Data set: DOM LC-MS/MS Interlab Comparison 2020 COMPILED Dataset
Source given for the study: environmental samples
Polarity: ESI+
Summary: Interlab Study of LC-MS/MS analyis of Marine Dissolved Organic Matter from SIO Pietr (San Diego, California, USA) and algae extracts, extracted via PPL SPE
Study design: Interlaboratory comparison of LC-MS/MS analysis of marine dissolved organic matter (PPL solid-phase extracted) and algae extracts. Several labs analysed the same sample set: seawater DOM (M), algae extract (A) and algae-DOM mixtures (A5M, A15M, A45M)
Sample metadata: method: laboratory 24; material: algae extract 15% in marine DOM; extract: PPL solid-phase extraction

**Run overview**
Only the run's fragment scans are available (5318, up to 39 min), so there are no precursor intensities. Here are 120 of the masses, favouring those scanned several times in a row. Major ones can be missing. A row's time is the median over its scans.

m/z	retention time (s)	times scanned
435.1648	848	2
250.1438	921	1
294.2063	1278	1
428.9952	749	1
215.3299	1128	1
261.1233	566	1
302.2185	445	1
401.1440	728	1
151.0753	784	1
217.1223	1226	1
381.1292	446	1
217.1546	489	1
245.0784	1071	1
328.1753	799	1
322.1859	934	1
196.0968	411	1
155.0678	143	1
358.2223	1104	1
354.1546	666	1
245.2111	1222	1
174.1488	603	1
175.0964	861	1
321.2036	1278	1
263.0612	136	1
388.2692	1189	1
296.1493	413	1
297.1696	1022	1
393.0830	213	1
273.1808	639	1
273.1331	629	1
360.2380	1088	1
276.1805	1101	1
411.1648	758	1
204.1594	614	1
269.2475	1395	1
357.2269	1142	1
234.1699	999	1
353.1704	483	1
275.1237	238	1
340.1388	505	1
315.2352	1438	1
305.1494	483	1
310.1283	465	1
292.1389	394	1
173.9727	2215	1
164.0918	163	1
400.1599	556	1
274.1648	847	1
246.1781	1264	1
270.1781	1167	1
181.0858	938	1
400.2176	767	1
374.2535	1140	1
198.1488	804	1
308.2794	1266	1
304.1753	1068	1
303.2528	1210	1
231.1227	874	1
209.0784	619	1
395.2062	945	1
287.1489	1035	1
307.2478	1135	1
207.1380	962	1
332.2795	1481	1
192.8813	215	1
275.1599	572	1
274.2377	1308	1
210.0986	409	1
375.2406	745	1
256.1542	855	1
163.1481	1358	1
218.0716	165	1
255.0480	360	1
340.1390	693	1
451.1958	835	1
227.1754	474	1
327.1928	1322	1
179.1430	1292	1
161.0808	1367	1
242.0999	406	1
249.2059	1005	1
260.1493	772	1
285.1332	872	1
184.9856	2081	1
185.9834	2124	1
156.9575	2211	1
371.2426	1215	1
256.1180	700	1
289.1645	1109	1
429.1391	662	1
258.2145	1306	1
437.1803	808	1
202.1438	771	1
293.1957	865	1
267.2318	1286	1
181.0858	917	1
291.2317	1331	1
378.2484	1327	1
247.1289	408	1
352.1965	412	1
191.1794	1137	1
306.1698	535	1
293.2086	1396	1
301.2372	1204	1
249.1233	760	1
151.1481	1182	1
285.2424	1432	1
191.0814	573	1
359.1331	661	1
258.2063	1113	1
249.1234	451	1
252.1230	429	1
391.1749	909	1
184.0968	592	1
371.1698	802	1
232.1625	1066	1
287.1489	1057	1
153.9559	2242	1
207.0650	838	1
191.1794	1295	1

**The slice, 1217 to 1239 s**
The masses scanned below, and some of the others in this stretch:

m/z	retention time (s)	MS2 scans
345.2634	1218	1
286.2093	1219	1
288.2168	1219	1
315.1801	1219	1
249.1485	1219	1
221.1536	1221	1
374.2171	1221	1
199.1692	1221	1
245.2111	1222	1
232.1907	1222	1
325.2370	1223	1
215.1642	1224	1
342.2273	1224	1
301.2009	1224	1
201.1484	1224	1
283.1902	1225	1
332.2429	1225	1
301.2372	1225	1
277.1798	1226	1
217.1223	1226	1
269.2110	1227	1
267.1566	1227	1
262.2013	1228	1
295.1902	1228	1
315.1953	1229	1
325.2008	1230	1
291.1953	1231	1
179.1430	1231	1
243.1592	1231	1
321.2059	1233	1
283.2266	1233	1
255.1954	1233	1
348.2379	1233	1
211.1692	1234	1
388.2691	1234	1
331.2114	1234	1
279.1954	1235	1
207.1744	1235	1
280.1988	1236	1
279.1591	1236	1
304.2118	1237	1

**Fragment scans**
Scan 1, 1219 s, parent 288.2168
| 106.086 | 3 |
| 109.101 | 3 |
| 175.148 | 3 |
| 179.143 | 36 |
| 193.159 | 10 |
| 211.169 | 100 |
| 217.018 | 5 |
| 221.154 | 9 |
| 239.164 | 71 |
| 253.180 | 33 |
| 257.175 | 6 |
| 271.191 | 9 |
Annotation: The ion is C15H30NO4+. Estimated probability 1.00.
Peaks: m/z 271.191 C15H27O4+; m/z 257.175 C14H25O4+; m/z 253.180 C15H25O3+; m/z 239.164 C14H23O3+; m/z 221.154 C14H21O2+; m/z 211.169 C13H23O2+; m/z 193.159 C13H21O+; m/z 179.143 C12H19O+

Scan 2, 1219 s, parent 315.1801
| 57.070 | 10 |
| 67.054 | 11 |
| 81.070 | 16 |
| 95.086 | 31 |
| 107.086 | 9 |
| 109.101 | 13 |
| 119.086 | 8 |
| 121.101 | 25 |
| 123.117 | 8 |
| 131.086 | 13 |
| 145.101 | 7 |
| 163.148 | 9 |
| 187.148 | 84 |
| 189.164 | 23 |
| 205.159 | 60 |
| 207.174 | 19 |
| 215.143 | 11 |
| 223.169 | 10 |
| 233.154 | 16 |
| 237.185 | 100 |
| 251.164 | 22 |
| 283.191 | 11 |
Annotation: The ion is C16H27O6+. Estimated probability 0.91.
Peaks: m/z 251.164 C15H23O3+; m/z 237.185 C15H25O2+; m/z 233.154 C15H21O2+; m/z 223.169 C14H23O2+; m/z 215.143 C15H19O+; m/z 207.174 C14H23O+; m/z 205.159 C14H21O+; m/z 189.164 C14H21+; m/z 187.148 C14H19+; m/z 163.148 C12H19+; m/z 145.101 C11H13+; m/z 131.086 C10H11+; m/z 123.117 C9H15+; m/z 121.101 C9H13+; m/z 119.086 C9H11+; m/z 109.101 C8H13+; m/z 107.086 C8H11+; m/z 95.086 C7H11+; m/z 81.070 C6H9+; m/z 67.054 C5H7+; m/z 57.070 C4H9+

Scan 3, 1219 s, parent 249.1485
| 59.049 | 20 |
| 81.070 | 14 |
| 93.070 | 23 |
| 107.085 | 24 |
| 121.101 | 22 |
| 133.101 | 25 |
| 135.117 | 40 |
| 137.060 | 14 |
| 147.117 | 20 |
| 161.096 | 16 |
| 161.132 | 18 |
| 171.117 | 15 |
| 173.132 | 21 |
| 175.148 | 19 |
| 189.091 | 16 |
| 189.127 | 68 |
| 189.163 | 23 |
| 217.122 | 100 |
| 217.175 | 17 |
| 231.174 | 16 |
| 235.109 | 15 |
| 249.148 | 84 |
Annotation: The ion is C15H21O3+. Estimated probability 1.00.
Peaks: m/z 249.148 C15H21O3+ precursor; m/z 217.122 C14H17O2+; m/z 189.127 C13H17O+; m/z 189.091 C12H13O2+; m/z 175.148 C13H19+; m/z 173.132 C13H17+; m/z 171.117 C13H15+; m/z 161.132 C12H17+; m/z 161.096 C11H13O+; m/z 147.117 C11H15+; m/z 137.060 C8H9O2+; m/z 135.117 C10H15+; m/z 133.101 C10H13+; m/z 121.101 C9H13+; m/z 107.085 C8H11+; m/z 93.070 C7H9+; m/z 81.070 C6H9+; m/z 59.049 C3H7O+

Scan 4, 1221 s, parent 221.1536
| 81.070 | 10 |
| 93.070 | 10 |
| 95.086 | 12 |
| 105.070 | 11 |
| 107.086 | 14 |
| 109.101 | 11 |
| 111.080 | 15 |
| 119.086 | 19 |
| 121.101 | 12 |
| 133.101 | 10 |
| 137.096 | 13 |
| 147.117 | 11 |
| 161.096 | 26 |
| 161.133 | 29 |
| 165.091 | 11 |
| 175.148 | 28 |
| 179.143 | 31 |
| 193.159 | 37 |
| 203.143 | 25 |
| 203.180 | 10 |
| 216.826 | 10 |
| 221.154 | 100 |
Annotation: The ion is C14H21O2+. Estimated probability 1.00.
Peaks: m/z 221.154 C14H21O2+ precursor; m/z 203.143 C14H19O+; m/z 193.159 C13H21O+; m/z 179.143 C12H19O+; m/z 175.148 C13H19+; m/z 165.091 C10H13O2+; m/z 161.133 C12H17+; m/z 161.096 C11H13O+; m/z 147.117 C11H15+; m/z 137.096 C9H13O+; m/z 133.101 C10H13+; m/z 121.101 C9H13+; m/z 119.086 C9H11+; m/z 111.080 C7H11O+; m/z 109.101 C8H13+; m/z 107.086 C8H11+; m/z 105.070 C8H9+; m/z 95.086 C7H11+; m/z 93.070 C7H9+; m/z 81.070 C6H9+

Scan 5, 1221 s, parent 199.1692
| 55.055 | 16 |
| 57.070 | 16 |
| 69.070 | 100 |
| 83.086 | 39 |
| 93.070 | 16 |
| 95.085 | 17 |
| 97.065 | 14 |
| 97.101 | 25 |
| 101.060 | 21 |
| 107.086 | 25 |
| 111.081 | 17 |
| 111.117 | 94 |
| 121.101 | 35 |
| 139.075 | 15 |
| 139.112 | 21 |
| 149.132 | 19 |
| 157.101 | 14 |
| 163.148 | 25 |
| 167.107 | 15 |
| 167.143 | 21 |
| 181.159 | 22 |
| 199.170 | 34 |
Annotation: The ion is C12H23O2+. Estimated probability 1.00.
Peaks: m/z 199.170 C12H23O2+ precursor; m/z 181.159 C12H21O+; m/z 167.143 C11H19O+; m/z 163.148 C12H19+; m/z 149.132 C11H17+; m/z 139.112 C9H15O+; m/z 121.101 C9H13+; m/z 111.117 C8H15+; m/z 111.081 C7H11O+; m/z 107.086 C8H11+; m/z 101.060 C5H9O2+; m/z 97.101 C7H13+; m/z 97.065 C6H9O+; m/z 95.085 C7H11+; m/z 93.070 C7H9+; m/z 83.086 C6H11+; m/z 69.070 C5H9+; m/z 57.070 C4H9+; m/z 55.055 C4H7+

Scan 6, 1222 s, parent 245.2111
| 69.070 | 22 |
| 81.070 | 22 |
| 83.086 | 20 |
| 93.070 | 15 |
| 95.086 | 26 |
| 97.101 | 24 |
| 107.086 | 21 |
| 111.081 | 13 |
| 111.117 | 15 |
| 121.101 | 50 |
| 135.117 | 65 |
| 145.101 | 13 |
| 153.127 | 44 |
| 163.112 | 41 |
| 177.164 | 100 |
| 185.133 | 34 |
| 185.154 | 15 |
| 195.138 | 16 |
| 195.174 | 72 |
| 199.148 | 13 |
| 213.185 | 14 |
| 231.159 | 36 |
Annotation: Ion C14H29O3+, likely [M+H]+ of C14H28O3; structure open. Estimated probability 0.99.
Peaks: m/z 213.185 C13H25O2+; m/z 195.174 C13H23O+; m/z 185.154 C11H21O2+; m/z 177.164 C13H21+; m/z 121.101 C9H13+; m/z 111.117 C8H15+; m/z 111.081 C7H11O+; m/z 107.086 C8H11+; m/z 97.101 C7H13+; m/z 95.086 C7H11+; m/z 93.070 C7H9+; m/z 83.086 C6H11+; m/z 81.070 C6H9+; m/z 69.070 C5H9+

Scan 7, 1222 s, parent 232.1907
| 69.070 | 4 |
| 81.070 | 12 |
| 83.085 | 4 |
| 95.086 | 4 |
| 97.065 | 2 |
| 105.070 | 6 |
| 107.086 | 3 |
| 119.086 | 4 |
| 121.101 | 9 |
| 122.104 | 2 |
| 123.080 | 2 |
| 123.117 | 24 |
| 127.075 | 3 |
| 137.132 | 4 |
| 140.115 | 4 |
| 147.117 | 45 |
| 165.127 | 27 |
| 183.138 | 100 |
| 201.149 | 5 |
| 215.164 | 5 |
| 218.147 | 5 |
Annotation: The ion is C12H26NO3+. Estimated probability 1.00. Class: Fatty Acyls.
Peaks: m/z 215.164 C12H23O3+; m/z 201.149 C11H21O3+; m/z 183.138 C11H19O2+; m/z 165.127 C11H17O+; m/z 147.117 C11H15+; m/z 137.132 C10H17+; m/z 123.117 C9H15+; m/z 121.101 C9H13+; m/z 119.086 C9H11+; m/z 105.070 C8H9+; m/z 81.070 C6H9+

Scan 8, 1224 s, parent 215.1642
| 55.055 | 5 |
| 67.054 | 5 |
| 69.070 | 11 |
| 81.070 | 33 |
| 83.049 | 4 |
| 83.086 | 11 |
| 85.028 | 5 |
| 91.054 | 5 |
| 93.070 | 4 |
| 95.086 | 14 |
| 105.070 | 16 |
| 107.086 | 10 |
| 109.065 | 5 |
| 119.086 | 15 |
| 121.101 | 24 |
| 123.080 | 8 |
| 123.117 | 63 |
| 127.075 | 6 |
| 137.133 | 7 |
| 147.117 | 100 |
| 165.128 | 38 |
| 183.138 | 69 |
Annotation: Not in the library, but it fragments like FA 12:2;O2 offset by -13.9793 = +H2 -O. Likely C12H22O3, observed as [M+H]+. Reads as a carbonyl reduced to CH2. The formula is firmer than the structure.
Peaks: m/z 183.138 C11H19O2+; m/z 165.128 C11H17O+; m/z 147.117 C11H15+; m/z 137.133 C10H17+; m/z 127.075 C7H11O2+; m/z 123.117 C9H15+; m/z 121.101 C9H13+; m/z 119.086 C9H11+; m/z 109.065 C7H9O+; m/z 107.086 C8H11+; m/z 105.070 C8H9+; m/z 95.086 C7H11+; m/z 93.070 C7H9+; m/z 91.054 C7H7+; m/z 83.086 C6H11+; m/z 83.049 C5H7O+; m/z 81.070 C6H9+; m/z 69.070 C5H9+; m/z 67.054 C5H7+; m/z 55.055 C4H7+

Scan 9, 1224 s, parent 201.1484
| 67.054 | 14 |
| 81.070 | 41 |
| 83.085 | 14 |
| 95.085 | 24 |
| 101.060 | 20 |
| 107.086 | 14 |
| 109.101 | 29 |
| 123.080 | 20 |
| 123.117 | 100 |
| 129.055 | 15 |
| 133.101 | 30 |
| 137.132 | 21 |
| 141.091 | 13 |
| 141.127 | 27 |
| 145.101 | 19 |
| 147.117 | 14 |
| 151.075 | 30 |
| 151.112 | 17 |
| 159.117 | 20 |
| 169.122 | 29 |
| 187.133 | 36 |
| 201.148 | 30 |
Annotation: The ion is C11H21O3+. Estimated probability 0.99.
Peaks: m/z 201.148 C11H21O3+ precursor; m/z 187.133 C10H19O3+; m/z 169.122 C10H17O2+; m/z 151.112 C10H15O+; m/z 147.117 C11H15+; m/z 141.127 C9H17O+; m/z 141.091 C8H13O2+; m/z 137.132 C10H17+; m/z 133.101 C10H13+; m/z 129.055 C6H9O3+; m/z 123.117 C9H15+; m/z 123.080 C8H11O+; m/z 109.101 C8H13+; m/z 107.086 C8H11+; m/z 101.060 C5H9O2+; m/z 95.085 C7H11+; m/z 83.085 C6H11+; m/z 81.070 C6H9+; m/z 67.054 C5H7+

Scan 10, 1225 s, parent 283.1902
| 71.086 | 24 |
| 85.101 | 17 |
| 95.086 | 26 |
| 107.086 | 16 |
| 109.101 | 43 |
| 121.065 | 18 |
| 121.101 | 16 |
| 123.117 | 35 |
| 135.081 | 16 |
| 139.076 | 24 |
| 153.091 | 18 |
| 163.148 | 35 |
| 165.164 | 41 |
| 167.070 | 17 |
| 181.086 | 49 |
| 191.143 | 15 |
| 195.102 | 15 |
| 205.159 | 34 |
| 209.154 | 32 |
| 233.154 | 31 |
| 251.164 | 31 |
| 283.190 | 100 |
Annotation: Ion formula probably C16H27O4+. Estimated probability 0.89.
Peaks: m/z 283.190 C16H27O4+ precursor; m/z 251.164 C15H23O3+; m/z 233.154 C15H21O2+; m/z 209.154 C13H21O2+; m/z 205.159 C14H21O+; m/z 195.102 C11H15O3+; m/z 191.143 C13H19O+; m/z 181.086 C10H13O3+; m/z 167.070 C9H11O3+; m/z 165.164 C12H21+; m/z 163.148 C12H19+; m/z 153.091 C9H13O2+; m/z 139.076 C8H11O2+; m/z 135.081 C9H11O+; m/z 123.117 C9H15+; m/z 121.101 C9H13+; m/z 121.065 C8H9O+; m/z 109.101 C8H13+; m/z 107.086 C8H11+; m/z 95.086 C7H11+; m/z 85.101 C6H13+; m/z 71.086 C5H11+

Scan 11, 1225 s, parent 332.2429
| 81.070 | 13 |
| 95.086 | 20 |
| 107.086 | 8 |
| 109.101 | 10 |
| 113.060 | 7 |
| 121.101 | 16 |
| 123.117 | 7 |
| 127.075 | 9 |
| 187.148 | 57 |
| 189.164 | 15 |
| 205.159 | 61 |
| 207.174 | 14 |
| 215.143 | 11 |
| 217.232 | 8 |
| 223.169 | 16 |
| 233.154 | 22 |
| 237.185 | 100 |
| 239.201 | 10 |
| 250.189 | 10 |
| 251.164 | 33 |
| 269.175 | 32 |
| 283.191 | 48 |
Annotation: The ion is C17H34NO5+. Estimated probability 1.00.
Peaks: m/z 283.191 C16H27O4+; m/z 269.175 C15H25O4+; m/z 251.164 C15H23O3+; m/z 239.201 C15H27O2+; m/z 237.185 C15H25O2+; m/z 233.154 C15H21O2+; m/z 223.169 C14H23O2+; m/z 215.143 C15H19O+; m/z 207.174 C14H23O+; m/z 205.159 C14H21O+; m/z 189.164 C14H21+; m/z 187.148 C14H19+; m/z 127.075 C7H11O2+; m/z 123.117 C9H15+; m/z 121.101 C9H13+; m/z 113.060 C6H9O2+; m/z 109.101 C8H13+; m/z 107.086 C8H11+; m/z 95.086 C7H11+; m/z 81.070 C6H9+

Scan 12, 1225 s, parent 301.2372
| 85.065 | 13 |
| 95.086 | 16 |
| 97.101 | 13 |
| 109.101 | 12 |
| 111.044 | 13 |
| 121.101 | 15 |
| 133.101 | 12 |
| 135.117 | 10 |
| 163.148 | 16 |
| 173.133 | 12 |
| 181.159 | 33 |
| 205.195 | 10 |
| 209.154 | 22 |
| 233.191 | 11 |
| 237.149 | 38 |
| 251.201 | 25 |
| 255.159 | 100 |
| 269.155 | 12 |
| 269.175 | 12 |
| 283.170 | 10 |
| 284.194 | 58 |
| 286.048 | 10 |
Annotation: Ion C17H33O4+, likely [M+H]+ of C17H32O4; structure open.

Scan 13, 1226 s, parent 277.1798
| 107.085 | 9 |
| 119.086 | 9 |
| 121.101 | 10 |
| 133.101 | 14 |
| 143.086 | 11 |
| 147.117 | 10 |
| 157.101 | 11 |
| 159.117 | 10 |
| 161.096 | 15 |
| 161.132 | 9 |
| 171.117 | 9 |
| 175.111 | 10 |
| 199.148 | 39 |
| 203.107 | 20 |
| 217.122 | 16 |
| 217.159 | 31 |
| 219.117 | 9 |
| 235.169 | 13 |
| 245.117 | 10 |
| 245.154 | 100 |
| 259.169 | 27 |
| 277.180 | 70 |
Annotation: The ion is C17H25O3+. Estimated probability 1.00.
Peaks: m/z 277.180 C17H25O3+ precursor; m/z 259.169 C17H23O2+; m/z 245.154 C16H21O2+; m/z 235.169 C15H23O2+; m/z 217.159 C15H21O+; m/z 217.122 C14H17O2+; m/z 203.107 C13H15O2+; m/z 199.148 C15H19+; m/z 175.111 C12H15O+; m/z 171.117 C13H15+; m/z 161.132 C12H17+; m/z 161.096 C11H13O+; m/z 159.117 C12H15+; m/z 157.101 C12H13+; m/z 147.117 C11H15+; m/z 143.086 C11H11+; m/z 133.101 C10H13+; m/z 121.101 C9H13+; m/z 119.086 C9H11+; m/z 107.085 C8H11+

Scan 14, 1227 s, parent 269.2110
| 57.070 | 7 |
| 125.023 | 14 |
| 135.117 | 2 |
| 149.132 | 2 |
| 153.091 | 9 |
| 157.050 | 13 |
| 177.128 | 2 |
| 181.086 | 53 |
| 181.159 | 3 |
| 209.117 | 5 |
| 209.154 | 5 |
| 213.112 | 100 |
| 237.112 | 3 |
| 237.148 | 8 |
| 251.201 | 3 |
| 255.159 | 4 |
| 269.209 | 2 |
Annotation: The ion is C16H29O3+. This scan alone may not settle the call. Some main peaks are unassigned, so the spectrum may be mixed.

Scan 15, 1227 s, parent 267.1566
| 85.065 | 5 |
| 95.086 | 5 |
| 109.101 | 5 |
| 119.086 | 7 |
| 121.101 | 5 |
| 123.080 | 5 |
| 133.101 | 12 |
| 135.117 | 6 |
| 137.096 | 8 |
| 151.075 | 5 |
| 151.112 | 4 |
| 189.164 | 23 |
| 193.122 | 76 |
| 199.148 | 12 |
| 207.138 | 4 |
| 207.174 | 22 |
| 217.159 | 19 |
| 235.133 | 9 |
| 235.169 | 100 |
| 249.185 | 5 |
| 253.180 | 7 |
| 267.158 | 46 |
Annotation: The ion is C13H24NaO4+. Another ion of the same compound would help confirm this. Some main peaks are unassigned, so the spectrum may be mixed.

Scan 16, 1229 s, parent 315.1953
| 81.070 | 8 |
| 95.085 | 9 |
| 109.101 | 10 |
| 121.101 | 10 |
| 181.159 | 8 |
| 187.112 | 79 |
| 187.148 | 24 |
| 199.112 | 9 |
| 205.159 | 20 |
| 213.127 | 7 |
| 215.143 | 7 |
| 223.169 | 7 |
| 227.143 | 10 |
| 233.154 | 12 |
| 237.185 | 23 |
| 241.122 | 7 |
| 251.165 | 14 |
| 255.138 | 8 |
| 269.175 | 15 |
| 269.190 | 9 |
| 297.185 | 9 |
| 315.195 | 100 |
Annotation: The ion is C20H27O3+. Estimated probability 0.99.
Peaks: m/z 315.195 C20H27O3+ precursor; m/z 297.185 C20H25O2+; m/z 269.190 C19H25O+; m/z 255.138 C17H19O2+; m/z 251.165 C15H23O3+; m/z 241.122 C16H17O2+; m/z 233.154 C15H21O2+; m/z 227.143 C16H19O+; m/z 223.169 C14H23O2+; m/z 215.143 C15H19O+; m/z 213.127 C15H17O+; m/z 205.159 C14H21O+; m/z 199.112 C14H15O+; m/z 187.148 C14H19+; m/z 187.112 C13H15O+; m/z 181.159 C12H21O+; m/z 121.101 C9H13+; m/z 109.101 C8H13+; m/z 95.085 C7H11+; m/z 81.070 C6H9+

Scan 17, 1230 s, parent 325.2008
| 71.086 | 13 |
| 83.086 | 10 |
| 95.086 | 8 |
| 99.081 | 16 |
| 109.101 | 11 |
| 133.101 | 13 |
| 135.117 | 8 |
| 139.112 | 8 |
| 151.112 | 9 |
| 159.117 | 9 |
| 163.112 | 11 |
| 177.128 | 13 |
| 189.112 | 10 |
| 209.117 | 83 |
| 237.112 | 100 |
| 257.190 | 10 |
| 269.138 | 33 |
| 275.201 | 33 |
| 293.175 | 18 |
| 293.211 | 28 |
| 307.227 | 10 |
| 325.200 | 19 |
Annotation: Ion C18H29O5+, likely [M+H]+ of C18H28O5; structure open. Estimated probability 0.71.
Peaks: m/z 325.200 C18H29O5+ precursor; m/z 293.175 C17H25O4+; m/z 269.138 C14H21O5+; m/z 237.112 C13H17O4+; m/z 209.117 C12H17O3+; m/z 189.112 C9H17O4+; m/z 177.128 C12H17O+; m/z 163.112 C11H15O+; m/z 159.117 C12H15+; m/z 151.112 C10H15O+; m/z 139.112 C9H15O+; m/z 135.117 C10H15+; m/z 133.101 C10H13+; m/z 109.101 C8H13+; m/z 99.081 C6H11O+; m/z 95.086 C7H11+; m/z 83.086 C6H11+; m/z 71.086 C5H11+

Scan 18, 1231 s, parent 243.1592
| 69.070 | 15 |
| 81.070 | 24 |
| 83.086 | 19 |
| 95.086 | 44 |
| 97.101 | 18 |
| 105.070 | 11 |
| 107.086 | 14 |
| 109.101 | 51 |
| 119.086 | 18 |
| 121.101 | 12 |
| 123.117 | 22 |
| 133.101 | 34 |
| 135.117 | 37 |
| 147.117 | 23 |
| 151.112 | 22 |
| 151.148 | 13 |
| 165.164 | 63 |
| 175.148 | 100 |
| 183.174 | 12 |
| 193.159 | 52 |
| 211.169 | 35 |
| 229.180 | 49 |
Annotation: Ion C13H23O4+, likely [M+H]+ of C13H22O4; structure open. Estimated probability 0.86.
Peaks: m/z 165.164 C12H21+; m/z 151.148 C11H19+; m/z 151.112 C10H15O+; m/z 147.117 C11H15+; m/z 135.117 C10H15+; m/z 133.101 C10H13+; m/z 123.117 C9H15+; m/z 121.101 C9H13+; m/z 119.086 C9H11+; m/z 109.101 C8H13+; m/z 107.086 C8H11+; m/z 105.070 C8H9+; m/z 97.101 C7H13+; m/z 95.086 C7H11+; m/z 83.086 C6H11+; m/z 81.070 C6H9+; m/z 69.070 C5H9+

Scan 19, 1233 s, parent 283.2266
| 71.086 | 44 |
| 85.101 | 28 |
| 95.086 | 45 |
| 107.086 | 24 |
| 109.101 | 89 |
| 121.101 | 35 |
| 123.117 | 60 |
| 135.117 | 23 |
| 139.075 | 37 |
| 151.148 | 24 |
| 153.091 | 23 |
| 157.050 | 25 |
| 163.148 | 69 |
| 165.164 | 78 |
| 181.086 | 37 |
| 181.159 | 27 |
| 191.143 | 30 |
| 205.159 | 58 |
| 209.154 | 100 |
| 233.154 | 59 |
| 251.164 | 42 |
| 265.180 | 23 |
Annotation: Ion formula probably C17H31O3+. Estimated probability 0.88.
Peaks: m/z 209.154 C13H21O2+; m/z 205.159 C14H21O+; m/z 181.159 C12H21O+; m/z 165.164 C12H21+; m/z 163.148 C12H19+; m/z 153.091 C9H13O2+; m/z 151.148 C11H19+; m/z 139.075 C8H11O2+; m/z 135.117 C10H15+; m/z 123.117 C9H15+; m/z 121.101 C9H13+; m/z 109.101 C8H13+; m/z 107.086 C8H11+; m/z 95.086 C7H11+; m/z 85.101 C6H13+; m/z 71.086 C5H11+

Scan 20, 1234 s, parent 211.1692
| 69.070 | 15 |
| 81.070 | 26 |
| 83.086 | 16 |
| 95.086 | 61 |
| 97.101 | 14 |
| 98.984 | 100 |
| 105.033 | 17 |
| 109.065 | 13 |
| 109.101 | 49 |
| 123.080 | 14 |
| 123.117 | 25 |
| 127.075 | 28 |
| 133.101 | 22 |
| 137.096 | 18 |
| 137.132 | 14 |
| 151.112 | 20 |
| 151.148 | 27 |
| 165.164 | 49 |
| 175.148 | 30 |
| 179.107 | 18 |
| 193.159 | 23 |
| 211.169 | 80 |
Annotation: The ion is C13H23O2+. Estimated probability 1.00.
Peaks: m/z 211.169 C13H23O2+ precursor; m/z 193.159 C13H21O+; m/z 175.148 C13H19+; m/z 165.164 C12H21+; m/z 151.148 C11H19+; m/z 151.112 C10H15O+; m/z 137.132 C10H17+; m/z 137.096 C9H13O+; m/z 133.101 C10H13+; m/z 127.075 C7H11O2+; m/z 123.117 C9H15+; m/z 123.080 C8H11O+; m/z 109.101 C8H13+; m/z 109.065 C7H9O+; m/z 97.101 C7H13+; m/z 95.086 C7H11+; m/z 83.086 C6H11+; m/z 81.070 C6H9+; m/z 69.070 C5H9+

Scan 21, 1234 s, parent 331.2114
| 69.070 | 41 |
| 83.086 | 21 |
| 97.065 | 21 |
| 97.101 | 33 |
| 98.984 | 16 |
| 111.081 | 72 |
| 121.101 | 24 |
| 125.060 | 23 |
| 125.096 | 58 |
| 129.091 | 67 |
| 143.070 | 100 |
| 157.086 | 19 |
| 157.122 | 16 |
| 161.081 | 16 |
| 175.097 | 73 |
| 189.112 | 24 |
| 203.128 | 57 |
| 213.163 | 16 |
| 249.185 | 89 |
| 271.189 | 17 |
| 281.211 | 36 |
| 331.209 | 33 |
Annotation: Ion C17H31O6+, likely [M+H]+ of C17H30O6; structure open. Estimated probability 0.98.
Peaks: m/z 331.209 C17H31O6+ precursor; m/z 249.185 C16H25O2+; m/z 213.163 C16H21+; m/z 203.128 C10H19O4+; m/z 189.112 C9H17O4+; m/z 175.097 C8H15O4+; m/z 161.081 C7H13O4+; m/z 157.122 C9H17O2+; m/z 157.086 C8H13O3+; m/z 143.070 C7H11O3+; m/z 129.091 C7H13O2+; m/z 125.096 C8H13O+; m/z 125.060 C7H9O2+; m/z 121.101 C9H13+; m/z 111.081 C7H11O+; m/z 97.101 C7H13+; m/z 97.065 C6H9O+; m/z 83.086 C6H11+; m/z 69.070 C5H9+

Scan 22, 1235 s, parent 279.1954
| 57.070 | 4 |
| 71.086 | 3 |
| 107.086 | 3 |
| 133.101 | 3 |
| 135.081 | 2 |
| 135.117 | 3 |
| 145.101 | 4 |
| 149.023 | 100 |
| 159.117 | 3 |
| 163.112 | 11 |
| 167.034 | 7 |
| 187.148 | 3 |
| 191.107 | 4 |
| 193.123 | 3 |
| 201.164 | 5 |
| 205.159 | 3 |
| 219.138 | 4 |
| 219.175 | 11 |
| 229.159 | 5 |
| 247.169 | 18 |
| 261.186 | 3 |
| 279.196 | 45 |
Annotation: The ion is C17H27O3+.

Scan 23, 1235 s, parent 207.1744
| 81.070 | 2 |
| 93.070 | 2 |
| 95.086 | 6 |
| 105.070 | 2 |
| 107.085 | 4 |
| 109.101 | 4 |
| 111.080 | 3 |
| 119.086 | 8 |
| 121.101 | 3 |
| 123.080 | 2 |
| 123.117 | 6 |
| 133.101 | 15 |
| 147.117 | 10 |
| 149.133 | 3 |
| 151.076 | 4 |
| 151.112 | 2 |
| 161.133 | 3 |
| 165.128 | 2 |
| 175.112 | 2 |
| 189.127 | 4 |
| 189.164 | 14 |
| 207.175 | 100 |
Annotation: The ion is C14H23O+. Estimated probability 1.00.
Peaks: m/z 207.175 C14H23O+ precursor; m/z 189.164 C14H21+; m/z 165.128 C11H17O+; m/z 161.133 C12H17+; m/z 151.112 C10H15O+; m/z 149.133 C11H17+; m/z 147.117 C11H15+; m/z 133.101 C10H13+; m/z 123.117 C9H15+; m/z 123.080 C8H11O+; m/z 121.101 C9H13+; m/z 119.086 C9H11+; m/z 111.080 C7H11O+; m/z 109.101 C8H13+; m/z 107.085 C8H11+; m/z 105.070 C8H9+; m/z 95.086 C7H11+; m/z 93.070 C7H9+; m/z 81.070 C6H9+

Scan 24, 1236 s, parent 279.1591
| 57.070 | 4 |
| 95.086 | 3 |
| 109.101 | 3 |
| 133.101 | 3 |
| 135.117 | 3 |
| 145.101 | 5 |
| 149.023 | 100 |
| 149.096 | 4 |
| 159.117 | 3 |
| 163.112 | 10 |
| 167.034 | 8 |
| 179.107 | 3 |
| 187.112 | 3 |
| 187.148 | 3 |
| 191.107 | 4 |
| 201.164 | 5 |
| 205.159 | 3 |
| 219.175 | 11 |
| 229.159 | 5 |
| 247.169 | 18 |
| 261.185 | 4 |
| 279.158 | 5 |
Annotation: Tentatively 2-octan-3-yloxycarbonylbenzoic acid, CCCCCC(CC)OC(=O)c1ccccc1C(=O)O or a related isomer (C16H22O4, [M+H]+). Estimated probability 0.51. Class: Benzene and substituted derivatives.
Peaks: m/z 279.158 C16H23O4+ precursor; m/z 201.164 C15H21+; m/z 191.107 C12H15O2+; m/z 167.034 C8H7O4+; m/z 163.112 C11H15O+; m/z 149.023 C8H5O3+; m/z 145.101 C11H13+

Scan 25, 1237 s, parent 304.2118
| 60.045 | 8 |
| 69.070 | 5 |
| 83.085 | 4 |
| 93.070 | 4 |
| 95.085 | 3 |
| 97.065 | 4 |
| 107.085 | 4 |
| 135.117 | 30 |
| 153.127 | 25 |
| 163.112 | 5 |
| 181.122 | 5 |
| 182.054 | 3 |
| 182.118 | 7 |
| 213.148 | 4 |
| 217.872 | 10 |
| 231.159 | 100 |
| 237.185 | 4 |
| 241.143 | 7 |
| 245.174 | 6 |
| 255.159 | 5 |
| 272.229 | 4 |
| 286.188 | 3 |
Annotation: Ion formula probably C15H30NO5+. This spectrum alone may not be enough to confirm it. Estimated probability 0.70.
Peaks: m/z 255.159 C14H23O4+; m/z 245.174 C13H25O4+; m/z 241.143 C13H21O4+; m/z 231.159 C12H23O4+; m/z 163.112 C11H15O+; m/z 153.127 C10H17O+; m/z 135.117 C10H15+; m/z 107.085 C8H11+; m/z 97.065 C6H9O+; m/z 83.085 C6H11+; m/z 69.070 C5H9+

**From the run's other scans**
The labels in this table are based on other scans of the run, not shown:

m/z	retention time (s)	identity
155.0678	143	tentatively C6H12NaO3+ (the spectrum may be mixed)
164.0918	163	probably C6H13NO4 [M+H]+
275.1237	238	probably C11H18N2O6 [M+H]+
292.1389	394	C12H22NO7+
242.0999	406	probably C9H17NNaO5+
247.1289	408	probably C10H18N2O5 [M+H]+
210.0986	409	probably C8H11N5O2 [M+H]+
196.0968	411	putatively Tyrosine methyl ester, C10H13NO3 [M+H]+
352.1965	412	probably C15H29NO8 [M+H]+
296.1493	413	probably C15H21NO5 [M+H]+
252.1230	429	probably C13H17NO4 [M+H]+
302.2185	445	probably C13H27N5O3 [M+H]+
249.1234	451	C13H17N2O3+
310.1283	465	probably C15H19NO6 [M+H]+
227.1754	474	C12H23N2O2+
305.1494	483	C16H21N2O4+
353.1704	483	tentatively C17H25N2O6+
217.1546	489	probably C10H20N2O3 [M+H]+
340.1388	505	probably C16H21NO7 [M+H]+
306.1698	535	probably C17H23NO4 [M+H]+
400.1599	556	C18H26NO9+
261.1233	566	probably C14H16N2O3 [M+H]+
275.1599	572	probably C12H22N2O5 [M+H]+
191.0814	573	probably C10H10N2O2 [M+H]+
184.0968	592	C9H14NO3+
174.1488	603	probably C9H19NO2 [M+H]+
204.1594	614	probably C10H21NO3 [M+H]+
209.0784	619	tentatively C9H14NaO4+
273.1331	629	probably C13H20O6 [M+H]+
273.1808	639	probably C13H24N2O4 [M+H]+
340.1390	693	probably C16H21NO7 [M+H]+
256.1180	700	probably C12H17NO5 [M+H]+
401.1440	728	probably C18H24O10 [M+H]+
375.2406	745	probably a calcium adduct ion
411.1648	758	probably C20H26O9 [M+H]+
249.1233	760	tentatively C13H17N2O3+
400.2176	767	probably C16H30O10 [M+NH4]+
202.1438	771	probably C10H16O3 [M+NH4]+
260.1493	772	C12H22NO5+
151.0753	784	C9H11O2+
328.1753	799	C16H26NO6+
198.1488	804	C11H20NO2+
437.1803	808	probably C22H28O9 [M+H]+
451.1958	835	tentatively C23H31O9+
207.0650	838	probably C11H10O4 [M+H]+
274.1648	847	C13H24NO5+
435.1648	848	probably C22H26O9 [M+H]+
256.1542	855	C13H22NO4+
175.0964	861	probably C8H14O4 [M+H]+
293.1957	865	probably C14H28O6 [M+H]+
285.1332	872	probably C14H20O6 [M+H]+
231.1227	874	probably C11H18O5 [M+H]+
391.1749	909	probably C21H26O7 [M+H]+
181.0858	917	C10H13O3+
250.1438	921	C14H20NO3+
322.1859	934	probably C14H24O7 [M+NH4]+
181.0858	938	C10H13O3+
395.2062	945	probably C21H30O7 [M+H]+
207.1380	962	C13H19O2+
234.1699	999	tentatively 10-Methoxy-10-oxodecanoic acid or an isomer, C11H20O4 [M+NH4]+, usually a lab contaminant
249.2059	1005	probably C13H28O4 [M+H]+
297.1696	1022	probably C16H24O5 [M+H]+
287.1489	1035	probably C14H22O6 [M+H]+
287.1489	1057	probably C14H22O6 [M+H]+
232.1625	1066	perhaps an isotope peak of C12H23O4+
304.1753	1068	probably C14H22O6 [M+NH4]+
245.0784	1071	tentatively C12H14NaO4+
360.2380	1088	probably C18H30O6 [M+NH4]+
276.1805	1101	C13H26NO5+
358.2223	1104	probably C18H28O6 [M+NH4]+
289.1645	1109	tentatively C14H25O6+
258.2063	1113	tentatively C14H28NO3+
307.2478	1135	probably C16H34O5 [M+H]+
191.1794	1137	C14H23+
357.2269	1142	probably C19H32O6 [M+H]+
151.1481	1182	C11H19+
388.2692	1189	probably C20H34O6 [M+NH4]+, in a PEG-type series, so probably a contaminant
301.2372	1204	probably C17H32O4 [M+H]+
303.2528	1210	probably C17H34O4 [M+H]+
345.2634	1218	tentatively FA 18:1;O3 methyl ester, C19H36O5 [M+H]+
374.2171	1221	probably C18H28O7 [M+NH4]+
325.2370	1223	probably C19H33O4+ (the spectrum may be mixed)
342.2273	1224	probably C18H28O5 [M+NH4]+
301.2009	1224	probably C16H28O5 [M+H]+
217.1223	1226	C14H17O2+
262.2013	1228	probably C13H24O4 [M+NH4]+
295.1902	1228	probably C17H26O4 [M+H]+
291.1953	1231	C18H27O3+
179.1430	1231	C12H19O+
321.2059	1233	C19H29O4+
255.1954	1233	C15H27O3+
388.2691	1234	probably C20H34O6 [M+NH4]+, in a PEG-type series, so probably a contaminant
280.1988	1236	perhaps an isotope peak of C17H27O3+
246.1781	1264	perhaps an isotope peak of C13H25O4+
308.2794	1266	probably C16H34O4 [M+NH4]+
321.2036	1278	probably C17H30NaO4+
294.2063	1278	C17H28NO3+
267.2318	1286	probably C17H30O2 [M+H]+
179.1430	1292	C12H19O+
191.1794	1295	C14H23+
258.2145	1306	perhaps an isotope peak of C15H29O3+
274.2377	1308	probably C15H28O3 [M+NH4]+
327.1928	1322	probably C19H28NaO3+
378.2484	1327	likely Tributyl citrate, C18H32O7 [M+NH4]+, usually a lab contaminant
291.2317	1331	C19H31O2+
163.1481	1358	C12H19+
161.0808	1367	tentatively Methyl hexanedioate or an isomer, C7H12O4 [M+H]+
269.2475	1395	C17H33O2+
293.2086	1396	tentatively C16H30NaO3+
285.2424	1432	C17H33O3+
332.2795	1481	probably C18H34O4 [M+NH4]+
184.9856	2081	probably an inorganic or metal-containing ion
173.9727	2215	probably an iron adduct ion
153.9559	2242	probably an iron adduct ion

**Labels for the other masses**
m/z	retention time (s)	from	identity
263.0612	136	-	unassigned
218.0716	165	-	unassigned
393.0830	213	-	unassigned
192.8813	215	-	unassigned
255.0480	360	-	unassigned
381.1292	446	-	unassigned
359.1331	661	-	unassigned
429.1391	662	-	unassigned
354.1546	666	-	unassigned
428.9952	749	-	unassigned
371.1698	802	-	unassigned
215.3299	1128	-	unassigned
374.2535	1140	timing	probably [M+NH4]+ of the molecule that gives 357.2269 (C19H32O6)
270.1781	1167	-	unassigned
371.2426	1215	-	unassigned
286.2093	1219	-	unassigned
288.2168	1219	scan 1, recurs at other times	C15H30NO4+ (perhaps background, or a peak's tail)
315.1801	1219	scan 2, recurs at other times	C16H27O6+ (perhaps background, or a peak's tail)
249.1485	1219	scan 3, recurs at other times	C15H21O3+ (perhaps background, or a peak's tail)
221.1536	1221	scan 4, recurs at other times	C14H21O2+ (perhaps background, or a peak's tail)
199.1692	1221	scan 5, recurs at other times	C12H23O2+ (perhaps background, or a peak's tail)
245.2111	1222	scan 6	probably C14H28O3 [M+H]+
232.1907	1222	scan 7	C12H26NO3+
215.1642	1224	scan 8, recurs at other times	probably C12H22O3 [M+H]+ (perhaps background, or a peak's tail)
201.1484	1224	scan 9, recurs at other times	C11H21O3+ (perhaps background, or a peak's tail)
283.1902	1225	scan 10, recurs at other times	tentatively C16H27O4+ (perhaps background, or a peak's tail)
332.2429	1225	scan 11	C17H34NO5+
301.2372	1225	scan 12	probably C17H32O4 [M+H]+
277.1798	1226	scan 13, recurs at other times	C17H25O3+ (perhaps background, or a peak's tail)
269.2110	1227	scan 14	probably C16H29O3+ (the spectrum may be mixed)
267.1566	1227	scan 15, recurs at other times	probably C13H24NaO4+ (the spectrum may be mixed) (perhaps background, or a peak's tail)
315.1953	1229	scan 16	C20H27O3+
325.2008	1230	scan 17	probably C18H28O5 [M+H]+
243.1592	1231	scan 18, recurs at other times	probably C13H22O4 [M+H]+ (perhaps background, or a peak's tail)
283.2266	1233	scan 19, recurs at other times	tentatively C17H31O3+ (perhaps background, or a peak's tail)
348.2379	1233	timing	probably [M+NH4]+ of the molecule that gives 331.2114 (C17H30O6)
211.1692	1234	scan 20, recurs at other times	C13H23O2+ (perhaps background, or a peak's tail)
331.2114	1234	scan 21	probably C17H30O6 [M+H]+
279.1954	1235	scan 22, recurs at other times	probably C17H27O3+ (perhaps background, or a peak's tail)
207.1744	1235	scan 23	C14H23O+
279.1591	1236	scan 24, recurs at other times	tentatively 2-octan-3-yloxycarbonylbenzoic acid or an isomer, C16H22O4 [M+H]+, usually a lab contaminant (perhaps background, or a peak's tail)
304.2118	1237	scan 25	tentatively C15H30NO5+
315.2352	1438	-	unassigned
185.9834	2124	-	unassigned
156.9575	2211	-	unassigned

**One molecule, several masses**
- At 1142 s, 2 masses probably come from one molecule, C19H32O6: 357.2269 [M+H]+ and 374.2535 [M+NH4]+.
- At 1234 s, 2 masses probably come from one molecule, C17H30O6: 331.2114 [M+H]+ and 348.2379 [M+NH4]+.